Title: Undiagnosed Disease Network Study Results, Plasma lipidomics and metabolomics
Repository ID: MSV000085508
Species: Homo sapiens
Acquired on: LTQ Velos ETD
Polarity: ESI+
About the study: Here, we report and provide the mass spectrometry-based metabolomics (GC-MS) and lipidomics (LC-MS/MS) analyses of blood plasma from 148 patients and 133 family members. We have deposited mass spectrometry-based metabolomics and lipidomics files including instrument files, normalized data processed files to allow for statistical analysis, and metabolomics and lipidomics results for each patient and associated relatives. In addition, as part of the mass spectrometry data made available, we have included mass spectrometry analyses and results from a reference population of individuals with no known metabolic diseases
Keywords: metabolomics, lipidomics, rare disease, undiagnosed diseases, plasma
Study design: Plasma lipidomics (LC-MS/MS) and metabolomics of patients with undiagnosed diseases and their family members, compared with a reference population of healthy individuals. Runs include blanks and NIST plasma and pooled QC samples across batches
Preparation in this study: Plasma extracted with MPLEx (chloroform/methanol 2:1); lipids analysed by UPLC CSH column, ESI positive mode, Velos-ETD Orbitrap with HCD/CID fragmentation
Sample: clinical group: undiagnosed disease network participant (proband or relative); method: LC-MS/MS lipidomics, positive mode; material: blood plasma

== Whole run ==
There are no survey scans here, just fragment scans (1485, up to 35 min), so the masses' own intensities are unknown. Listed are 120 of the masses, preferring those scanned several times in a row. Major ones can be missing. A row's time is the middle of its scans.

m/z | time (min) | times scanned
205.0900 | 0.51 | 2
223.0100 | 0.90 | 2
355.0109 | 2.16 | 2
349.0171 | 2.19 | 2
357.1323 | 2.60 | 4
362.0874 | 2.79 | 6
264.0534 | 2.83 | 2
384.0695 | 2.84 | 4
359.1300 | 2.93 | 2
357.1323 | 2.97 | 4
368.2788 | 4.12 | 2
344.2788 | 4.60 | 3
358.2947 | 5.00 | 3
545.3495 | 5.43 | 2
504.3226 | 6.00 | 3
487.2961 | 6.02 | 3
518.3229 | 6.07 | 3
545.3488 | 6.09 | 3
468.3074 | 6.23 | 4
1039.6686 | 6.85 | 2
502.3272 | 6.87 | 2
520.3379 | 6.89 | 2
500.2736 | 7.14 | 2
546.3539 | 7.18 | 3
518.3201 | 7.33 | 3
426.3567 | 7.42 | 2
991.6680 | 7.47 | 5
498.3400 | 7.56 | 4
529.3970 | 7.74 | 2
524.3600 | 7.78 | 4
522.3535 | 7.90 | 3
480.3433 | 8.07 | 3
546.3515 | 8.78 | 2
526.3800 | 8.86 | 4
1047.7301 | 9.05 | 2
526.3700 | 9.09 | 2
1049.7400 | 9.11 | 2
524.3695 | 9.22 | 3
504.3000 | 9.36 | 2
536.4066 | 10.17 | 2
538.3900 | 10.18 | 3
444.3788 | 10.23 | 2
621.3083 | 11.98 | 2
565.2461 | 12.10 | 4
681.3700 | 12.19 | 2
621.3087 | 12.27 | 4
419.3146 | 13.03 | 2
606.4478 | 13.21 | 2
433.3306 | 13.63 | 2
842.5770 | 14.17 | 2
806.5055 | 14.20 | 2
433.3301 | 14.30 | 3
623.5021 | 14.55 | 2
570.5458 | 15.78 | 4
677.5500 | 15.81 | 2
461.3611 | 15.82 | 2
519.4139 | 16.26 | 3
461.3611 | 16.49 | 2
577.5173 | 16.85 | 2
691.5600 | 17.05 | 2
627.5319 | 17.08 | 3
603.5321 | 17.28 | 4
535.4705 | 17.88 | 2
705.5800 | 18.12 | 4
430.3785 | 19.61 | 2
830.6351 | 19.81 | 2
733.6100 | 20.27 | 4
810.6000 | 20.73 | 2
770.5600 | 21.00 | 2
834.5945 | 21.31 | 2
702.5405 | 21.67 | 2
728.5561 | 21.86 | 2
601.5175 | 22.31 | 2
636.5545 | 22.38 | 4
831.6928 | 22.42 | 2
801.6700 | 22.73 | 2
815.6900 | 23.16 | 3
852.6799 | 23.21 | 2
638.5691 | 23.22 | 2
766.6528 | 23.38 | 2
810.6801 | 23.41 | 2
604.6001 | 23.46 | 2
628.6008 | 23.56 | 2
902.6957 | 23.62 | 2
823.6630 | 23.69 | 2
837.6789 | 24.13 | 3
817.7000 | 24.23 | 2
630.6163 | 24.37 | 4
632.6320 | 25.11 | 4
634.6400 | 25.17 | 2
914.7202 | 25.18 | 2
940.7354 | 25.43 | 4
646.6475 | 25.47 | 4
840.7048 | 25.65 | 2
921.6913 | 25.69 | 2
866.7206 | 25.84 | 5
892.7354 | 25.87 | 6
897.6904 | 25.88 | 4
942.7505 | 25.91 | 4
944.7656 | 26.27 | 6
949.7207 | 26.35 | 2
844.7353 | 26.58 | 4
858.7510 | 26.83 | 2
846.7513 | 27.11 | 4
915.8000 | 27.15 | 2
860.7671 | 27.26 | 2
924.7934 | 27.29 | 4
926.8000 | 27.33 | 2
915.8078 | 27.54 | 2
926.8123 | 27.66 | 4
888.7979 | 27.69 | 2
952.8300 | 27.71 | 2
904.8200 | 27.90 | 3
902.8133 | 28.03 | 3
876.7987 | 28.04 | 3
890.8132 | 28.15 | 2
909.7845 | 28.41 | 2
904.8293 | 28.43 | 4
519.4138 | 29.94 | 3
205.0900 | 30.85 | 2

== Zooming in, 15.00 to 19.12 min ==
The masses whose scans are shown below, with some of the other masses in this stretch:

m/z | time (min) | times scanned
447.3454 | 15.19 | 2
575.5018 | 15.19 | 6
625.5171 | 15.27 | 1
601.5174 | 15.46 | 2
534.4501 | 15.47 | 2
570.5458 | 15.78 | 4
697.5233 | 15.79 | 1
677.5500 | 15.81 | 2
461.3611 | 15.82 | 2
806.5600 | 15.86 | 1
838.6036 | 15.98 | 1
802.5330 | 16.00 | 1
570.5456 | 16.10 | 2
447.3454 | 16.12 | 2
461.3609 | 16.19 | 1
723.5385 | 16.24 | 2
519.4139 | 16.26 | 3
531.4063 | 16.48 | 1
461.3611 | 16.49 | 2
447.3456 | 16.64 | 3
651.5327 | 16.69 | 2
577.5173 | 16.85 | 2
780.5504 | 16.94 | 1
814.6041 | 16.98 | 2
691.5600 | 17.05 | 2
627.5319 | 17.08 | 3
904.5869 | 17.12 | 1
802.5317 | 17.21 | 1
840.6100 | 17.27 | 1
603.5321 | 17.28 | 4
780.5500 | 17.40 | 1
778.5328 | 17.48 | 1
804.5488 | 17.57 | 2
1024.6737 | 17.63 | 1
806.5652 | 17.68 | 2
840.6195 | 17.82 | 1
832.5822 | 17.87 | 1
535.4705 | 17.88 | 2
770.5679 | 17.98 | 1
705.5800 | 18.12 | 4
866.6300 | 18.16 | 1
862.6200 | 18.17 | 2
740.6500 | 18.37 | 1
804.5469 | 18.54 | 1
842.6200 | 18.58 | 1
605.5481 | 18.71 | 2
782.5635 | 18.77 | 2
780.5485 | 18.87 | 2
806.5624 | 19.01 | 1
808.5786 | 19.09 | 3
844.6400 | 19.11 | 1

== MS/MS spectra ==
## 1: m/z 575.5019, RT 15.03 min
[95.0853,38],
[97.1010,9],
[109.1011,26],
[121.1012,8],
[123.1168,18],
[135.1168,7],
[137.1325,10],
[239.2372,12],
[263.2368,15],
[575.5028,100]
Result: C37H67O4+; most likely C37H68O5 as [M+H-H2O]+. No structure assigned. Estimated probability 0.95. Likely class: Glycerolipids.
Peak formulas, by exact mass: 575.5028 C37H67O4+ (precursor); 263.2368 C18H31O+; 239.2372 C16H31O+; 137.1325 C10H17+; 135.1168 C10H15+; 123.1168 C9H15+; 121.1012 C9H13+; 109.1011 C8H13+; 97.1010 C7H13+; 95.0853 C7H11+

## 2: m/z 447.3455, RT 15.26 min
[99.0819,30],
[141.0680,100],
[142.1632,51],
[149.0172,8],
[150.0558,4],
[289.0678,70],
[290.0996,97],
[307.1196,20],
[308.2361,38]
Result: Tentative composition C28H47O4+. A better scan would help confirm this. Much of the strong signal is not assigned to this ion.

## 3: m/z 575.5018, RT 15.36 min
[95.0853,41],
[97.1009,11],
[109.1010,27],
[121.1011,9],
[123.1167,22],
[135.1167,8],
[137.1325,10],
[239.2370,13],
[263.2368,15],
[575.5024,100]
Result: Ion formula C37H67O4+; adduct and structure open. Estimated probability 0.99. Likely class: Glycerolipids.
Peak formulas, by exact mass: 575.5024 C37H67O4+ (precursor); 263.2368 C18H31O+; 239.2370 C16H31O+; 137.1325 C10H17+; 135.1167 C10H15+; 123.1167 C9H15+; 121.1011 C9H13+; 109.1010 C8H13+; 97.1009 C7H13+; 95.0853 C7H11+

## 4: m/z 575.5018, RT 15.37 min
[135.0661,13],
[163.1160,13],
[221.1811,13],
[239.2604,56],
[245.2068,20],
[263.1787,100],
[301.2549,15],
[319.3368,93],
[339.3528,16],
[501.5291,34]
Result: Tentative composition C37H67O4+.

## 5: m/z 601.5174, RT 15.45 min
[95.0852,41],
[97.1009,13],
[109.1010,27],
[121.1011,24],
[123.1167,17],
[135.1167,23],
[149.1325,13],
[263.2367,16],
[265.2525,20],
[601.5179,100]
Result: C39H69O4+; most likely C39H70O5 as [M+H-H2O]+. No structure assigned. Estimated probability 0.84.
Peak formulas, by exact mass: 601.5179 C39H69O4+ (precursor); 265.2525 C18H33O+; 263.2367 C18H31O+; 149.1325 C11H17+; 135.1167 C10H15+; 123.1167 C9H15+; 121.1011 C9H13+; 109.1010 C8H13+; 97.1009 C7H13+; 95.0852 C7H11+

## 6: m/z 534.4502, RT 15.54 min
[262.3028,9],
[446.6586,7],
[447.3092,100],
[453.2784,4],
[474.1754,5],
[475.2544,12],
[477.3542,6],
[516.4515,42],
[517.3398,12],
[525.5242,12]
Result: Tentative composition C33H60NO4+. A better scan would help confirm this. Much of the strong signal is not assigned to this ion.

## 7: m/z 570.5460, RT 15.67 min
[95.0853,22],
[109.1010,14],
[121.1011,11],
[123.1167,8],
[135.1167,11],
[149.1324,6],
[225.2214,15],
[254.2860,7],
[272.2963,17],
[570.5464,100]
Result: Small ions: 149.1324 C11H17+, 135.1167 C10H15+, 123.1167 C9H15+, 121.1011 C9H13+, 109.1010 C8H13+, 95.0853 C7H11+. No confident formula. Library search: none.

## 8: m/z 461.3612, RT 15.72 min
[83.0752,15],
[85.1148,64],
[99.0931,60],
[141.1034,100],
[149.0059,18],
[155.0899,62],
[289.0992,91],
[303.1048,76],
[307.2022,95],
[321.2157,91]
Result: Tentative composition C29H49O4+. A better scan would help confirm this. Much of the strong signal is not assigned to this ion.

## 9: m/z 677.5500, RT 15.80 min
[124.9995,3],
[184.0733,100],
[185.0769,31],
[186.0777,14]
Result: Reads as inorganic or metal-containing ion. A better scan would help confirm this. Estimated probability 0.77.

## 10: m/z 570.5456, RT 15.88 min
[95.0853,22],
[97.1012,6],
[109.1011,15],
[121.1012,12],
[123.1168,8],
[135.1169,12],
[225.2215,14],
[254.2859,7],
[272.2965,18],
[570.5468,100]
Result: Small ions: 135.1169 C10H15+, 123.1168 C9H15+, 121.1012 C9H13+, 109.1011 C8H13+, 97.1012 C7H13+, 95.0853 C7H11+. No confident formula. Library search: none.

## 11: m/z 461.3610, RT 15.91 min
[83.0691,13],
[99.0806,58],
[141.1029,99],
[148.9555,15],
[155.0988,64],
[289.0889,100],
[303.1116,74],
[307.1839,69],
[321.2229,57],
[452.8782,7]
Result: Tentative composition C29H49O4+. A better scan would help confirm this. Much of the strong signal is not assigned to this ion.

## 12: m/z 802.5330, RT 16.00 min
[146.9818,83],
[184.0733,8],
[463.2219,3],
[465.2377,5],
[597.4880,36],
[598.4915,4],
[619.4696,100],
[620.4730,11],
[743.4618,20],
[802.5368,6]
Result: Ion formula C44H78NNaO8P+; adduct and structure open. Estimated probability 0.99. Likely class: Glycerophospholipids.
Peak formulas, by exact mass: 802.5368 C44H78NNaO8P+ (precursor); 743.4618 C41H69NaO8P+ (C3H9N lost); 146.9818 C2H5NaO4P+

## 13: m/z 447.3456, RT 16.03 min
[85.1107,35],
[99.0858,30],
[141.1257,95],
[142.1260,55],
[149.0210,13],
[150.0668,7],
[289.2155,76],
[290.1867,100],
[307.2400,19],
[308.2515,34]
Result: Ion formula C28H47O4+; adduct and structure open. Much of the strong signal is not assigned to this ion.

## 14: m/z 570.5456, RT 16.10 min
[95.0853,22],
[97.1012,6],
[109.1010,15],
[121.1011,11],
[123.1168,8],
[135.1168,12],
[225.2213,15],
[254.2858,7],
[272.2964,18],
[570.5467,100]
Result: Small ions: 135.1168 C10H15+, 123.1168 C9H15+, 121.1011 C9H13+, 109.1010 C8H13+, 97.1012 C7H13+, 95.0853 C7H11+. No confident formula. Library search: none.

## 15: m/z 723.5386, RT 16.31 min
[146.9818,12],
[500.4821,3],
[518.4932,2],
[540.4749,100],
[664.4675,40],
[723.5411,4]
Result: Tentatively the lipid SM 34:2;O2 (C39H77N2O6P, [M+Na]+). Estimated probability 0.55.
Peak formulas, by exact mass: 723.5411 C39H77N2NaO6P+ (precursor); 664.4675 C36H68NNaO6P+ (C3H9N lost); 146.9818 C2H5NaO4P+

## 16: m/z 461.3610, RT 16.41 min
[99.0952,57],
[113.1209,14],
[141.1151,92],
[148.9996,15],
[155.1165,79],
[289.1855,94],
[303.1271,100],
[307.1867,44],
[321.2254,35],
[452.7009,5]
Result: Tentative composition C29H49O4+. A better scan would help confirm this. Much of the strong signal is not assigned to this ion.

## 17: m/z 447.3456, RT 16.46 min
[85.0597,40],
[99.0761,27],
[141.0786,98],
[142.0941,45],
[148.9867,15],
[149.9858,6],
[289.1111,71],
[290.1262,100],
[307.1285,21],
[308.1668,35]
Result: Tentative composition C28H47O4+. A better scan would help confirm this. Much of the strong signal is not assigned to this ion.

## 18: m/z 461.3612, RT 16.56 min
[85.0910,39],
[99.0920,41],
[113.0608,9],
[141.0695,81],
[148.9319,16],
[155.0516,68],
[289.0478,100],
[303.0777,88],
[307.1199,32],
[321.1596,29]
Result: Tentative composition C29H49O4+. A better scan would help confirm this. Much of the strong signal is not assigned to this ion.

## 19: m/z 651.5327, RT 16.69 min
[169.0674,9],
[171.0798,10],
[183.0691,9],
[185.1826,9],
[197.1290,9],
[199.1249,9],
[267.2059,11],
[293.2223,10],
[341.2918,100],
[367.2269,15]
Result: Tentative composition C43H71O4+. A better scan would help confirm this. Much of the strong signal is not assigned to this ion.

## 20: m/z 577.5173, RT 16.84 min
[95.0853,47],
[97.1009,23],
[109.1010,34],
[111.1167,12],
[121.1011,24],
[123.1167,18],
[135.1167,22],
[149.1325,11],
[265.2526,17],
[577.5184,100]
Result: Ion formula C37H69O4+; adduct and structure open. Estimated probability 1.00.
Peak formulas, by exact mass: 577.5184 C37H69O4+ (precursor); 265.2526 C18H33O+; 149.1325 C11H17+; 135.1167 C10H15+; 123.1167 C9H15+; 121.1011 C9H13+; 111.1167 C8H15+; 109.1010 C8H13+; 97.1009 C7H13+; 95.0853 C7H11+

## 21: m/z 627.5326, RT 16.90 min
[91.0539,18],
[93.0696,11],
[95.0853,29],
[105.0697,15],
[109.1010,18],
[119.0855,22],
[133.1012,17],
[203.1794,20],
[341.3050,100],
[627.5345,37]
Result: Tentative composition C41H71O4+.
Peak formulas, by exact mass: 627.5345 C41H71O4+ (precursor); 341.3050 C21H41O3+; 203.1794 C15H23+; 133.1012 C10H13+; 119.0855 C9H11+; 109.1010 C8H13+; 105.0697 C8H9+; 95.0853 C7H11+; 93.0696 C7H9+; 91.0539 C7H7+

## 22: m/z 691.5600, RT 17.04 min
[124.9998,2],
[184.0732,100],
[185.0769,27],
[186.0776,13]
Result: Reads as inorganic or metal-containing ion. A better scan would help confirm this. Estimated probability 0.78.

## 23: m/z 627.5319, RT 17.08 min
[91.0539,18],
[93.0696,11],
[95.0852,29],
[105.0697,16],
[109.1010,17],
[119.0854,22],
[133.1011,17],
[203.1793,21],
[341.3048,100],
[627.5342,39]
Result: Tentative composition C41H71O4+.
Peak formulas, by exact mass: 627.5342 C41H71O4+ (precursor); 341.3048 C21H41O3+; 203.1793 C15H23+; 133.1011 C10H13+; 119.0854 C9H11+; 109.1010 C8H13+; 105.0697 C8H9+; 95.0852 C7H11+; 93.0696 C7H9+; 91.0539 C7H7+

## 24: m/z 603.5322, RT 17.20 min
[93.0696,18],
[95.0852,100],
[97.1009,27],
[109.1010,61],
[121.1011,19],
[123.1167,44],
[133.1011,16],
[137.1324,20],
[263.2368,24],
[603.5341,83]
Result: C39H71O4+; most likely C39H72O5 as [M+H-H2O]+. No structure assigned. Estimated probability 0.92.
Peak formulas, by exact mass: 603.5341 C39H71O4+ (precursor); 263.2368 C18H31O+; 137.1324 C10H17+; 133.1011 C10H13+; 123.1167 C9H15+; 121.1011 C9H13+; 109.1010 C8H13+; 97.1009 C7H13+; 95.0852 C7H11+; 93.0696 C7H9+

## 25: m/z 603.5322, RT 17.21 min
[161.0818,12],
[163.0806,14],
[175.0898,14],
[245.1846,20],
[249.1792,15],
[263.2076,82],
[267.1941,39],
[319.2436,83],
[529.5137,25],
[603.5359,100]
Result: Tentative composition C39H71O4+.

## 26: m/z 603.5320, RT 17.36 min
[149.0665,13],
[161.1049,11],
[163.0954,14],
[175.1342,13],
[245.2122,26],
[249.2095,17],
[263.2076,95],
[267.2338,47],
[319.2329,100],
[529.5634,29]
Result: Tentative composition C39H71O4+. Much of the strong signal is not assigned to this ion.

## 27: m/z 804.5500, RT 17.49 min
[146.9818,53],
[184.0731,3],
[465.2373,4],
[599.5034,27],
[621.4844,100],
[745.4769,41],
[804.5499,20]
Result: C44H80NNaO8P+; most likely C44H80NO8P as [M+Na]+. No structure assigned. Estimated probability 0.95. Likely class: Glycerophospholipids.
Peak formulas, by exact mass: 804.5499 C44H80NNaO8P+ (precursor); 745.4769 C41H71NaO8P+ (C3H9N lost); 146.9818 C2H5NaO4P+

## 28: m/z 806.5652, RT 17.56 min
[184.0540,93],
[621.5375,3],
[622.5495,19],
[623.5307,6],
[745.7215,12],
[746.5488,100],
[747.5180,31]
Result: Tentative composition C46H81NO8P+. Estimated probability 0.65.
Peak formulas, by exact mass: 747.5180 C43H74NO7P+•; 746.5488 C44H77NO6P+ (C2H4O2 lost)

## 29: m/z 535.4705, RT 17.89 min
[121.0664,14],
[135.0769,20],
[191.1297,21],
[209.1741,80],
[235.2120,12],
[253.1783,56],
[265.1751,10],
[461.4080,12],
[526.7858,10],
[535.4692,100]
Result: Ion formula C34H63O4+; adduct and structure open. A better scan would help confirm this. Much of the strong signal is not assigned to this ion.

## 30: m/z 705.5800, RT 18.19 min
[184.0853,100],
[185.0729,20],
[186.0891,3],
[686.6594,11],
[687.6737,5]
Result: Tentative composition C40H82O7P+. A better scan would help confirm this. Estimated probability 0.70.

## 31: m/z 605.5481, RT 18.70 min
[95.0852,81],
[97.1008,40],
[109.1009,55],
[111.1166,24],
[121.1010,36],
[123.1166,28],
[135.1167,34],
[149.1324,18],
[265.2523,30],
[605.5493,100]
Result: Ion formula C39H73O4+; adduct and structure open. Estimated probability 1.00. Likely class: Glycerolipids.
Peak formulas, by exact mass: 605.5493 C39H73O4+ (precursor); 265.2523 C18H33O+; 149.1324 C11H17+; 135.1167 C10H15+; 123.1166 C9H15+; 121.1010 C9H13+; 111.1166 C8H15+; 109.1009 C8H13+; 97.1008 C7H13+; 95.0852 C7H11+

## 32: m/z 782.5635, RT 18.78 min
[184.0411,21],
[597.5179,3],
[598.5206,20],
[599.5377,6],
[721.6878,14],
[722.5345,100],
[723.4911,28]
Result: Tentative composition C44H81NO8P+. A better scan would help confirm this. Much of the strong signal is not assigned to this ion.

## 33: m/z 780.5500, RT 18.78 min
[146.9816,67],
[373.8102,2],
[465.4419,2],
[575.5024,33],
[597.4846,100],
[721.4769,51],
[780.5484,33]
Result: C42H80NNaO8P+; most likely C42H80NO8P as [M+Na]+. No structure assigned. Estimated probability 0.83. Likely class: Glycerophospholipids.
Peak formulas, by exact mass: 780.5484 C42H80NNaO8P+ (precursor); 721.4769 C39H71NaO8P+ (C3H9N lost); 146.9816 C2H5NaO4P+

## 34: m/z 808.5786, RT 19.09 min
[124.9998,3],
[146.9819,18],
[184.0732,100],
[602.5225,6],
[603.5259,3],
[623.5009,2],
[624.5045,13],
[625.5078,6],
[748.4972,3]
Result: Tentatively the lipid PC 38:5 (C46H82NO8P, [M+H]+). Estimated probability 0.56.
Peak formulas, by exact mass: 184.0732 C5H15NO4P+

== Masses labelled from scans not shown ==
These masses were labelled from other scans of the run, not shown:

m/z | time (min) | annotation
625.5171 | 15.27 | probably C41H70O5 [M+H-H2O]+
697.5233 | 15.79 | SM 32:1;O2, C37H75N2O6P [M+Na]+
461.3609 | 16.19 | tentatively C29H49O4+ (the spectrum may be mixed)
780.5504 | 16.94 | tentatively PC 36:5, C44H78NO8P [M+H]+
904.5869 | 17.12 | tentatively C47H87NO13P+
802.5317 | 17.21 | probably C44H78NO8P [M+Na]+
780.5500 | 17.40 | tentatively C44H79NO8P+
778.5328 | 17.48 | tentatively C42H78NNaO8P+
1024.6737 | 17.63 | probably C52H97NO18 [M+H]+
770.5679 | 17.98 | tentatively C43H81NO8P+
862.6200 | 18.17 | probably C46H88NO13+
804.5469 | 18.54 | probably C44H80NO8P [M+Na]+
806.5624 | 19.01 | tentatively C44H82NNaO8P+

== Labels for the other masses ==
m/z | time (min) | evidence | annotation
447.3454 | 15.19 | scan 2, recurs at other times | tentatively C28H47O4+ (the spectrum may be mixed) (perhaps background, or a peak's tail)
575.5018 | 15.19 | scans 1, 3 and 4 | probably C37H68O5 [M+H-H2O]+
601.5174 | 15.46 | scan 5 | probably C39H70O5 [M+H-H2O]+
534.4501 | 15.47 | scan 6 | tentatively C33H60NO4+ (the spectrum may be mixed)
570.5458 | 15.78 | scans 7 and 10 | unknown
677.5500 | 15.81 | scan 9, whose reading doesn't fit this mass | unknown
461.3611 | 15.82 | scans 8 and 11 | tentatively C29H49O4+ (the spectrum may be mixed)
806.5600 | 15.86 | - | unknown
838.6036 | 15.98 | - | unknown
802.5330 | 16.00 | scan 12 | C44H78NNaO8P+
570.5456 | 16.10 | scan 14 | unknown
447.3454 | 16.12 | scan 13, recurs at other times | probably C28H47O4+ (the spectrum may be mixed) (perhaps background, or a peak's tail)
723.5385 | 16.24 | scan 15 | tentatively SM 34:2;O2, C39H77N2O6P [M+Na]+
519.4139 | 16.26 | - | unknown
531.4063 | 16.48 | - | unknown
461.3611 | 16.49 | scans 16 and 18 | tentatively C29H49O4+ (the spectrum may be mixed)
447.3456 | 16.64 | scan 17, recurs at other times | tentatively C28H47O4+ (the spectrum may be mixed) (perhaps background, or a peak's tail)
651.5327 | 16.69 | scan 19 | tentatively C43H71O4+ (the spectrum may be mixed)
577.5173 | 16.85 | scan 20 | C37H69O4+
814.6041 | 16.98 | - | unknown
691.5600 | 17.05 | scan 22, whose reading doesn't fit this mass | unknown
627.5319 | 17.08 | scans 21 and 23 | tentatively C41H71O4+
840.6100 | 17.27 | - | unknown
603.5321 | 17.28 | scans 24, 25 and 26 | probably C39H72O5 [M+H-H2O]+
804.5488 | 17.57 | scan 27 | probably C44H80NO8P [M+Na]+
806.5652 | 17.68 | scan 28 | tentatively C46H81NO8P+
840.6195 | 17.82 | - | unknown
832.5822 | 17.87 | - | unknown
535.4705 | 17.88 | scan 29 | probably C34H63O4+ (the spectrum may be mixed)
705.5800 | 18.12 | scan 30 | tentatively C40H82O7P+
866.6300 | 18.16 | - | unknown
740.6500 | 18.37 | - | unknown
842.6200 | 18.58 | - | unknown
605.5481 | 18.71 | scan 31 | C39H73O4+
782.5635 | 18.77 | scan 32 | tentatively C44H81NO8P+ (the spectrum may be mixed)
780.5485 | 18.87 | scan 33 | probably C42H80NO8P [M+Na]+
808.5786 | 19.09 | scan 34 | tentatively PC 38:5, C46H82NO8P [M+H]+
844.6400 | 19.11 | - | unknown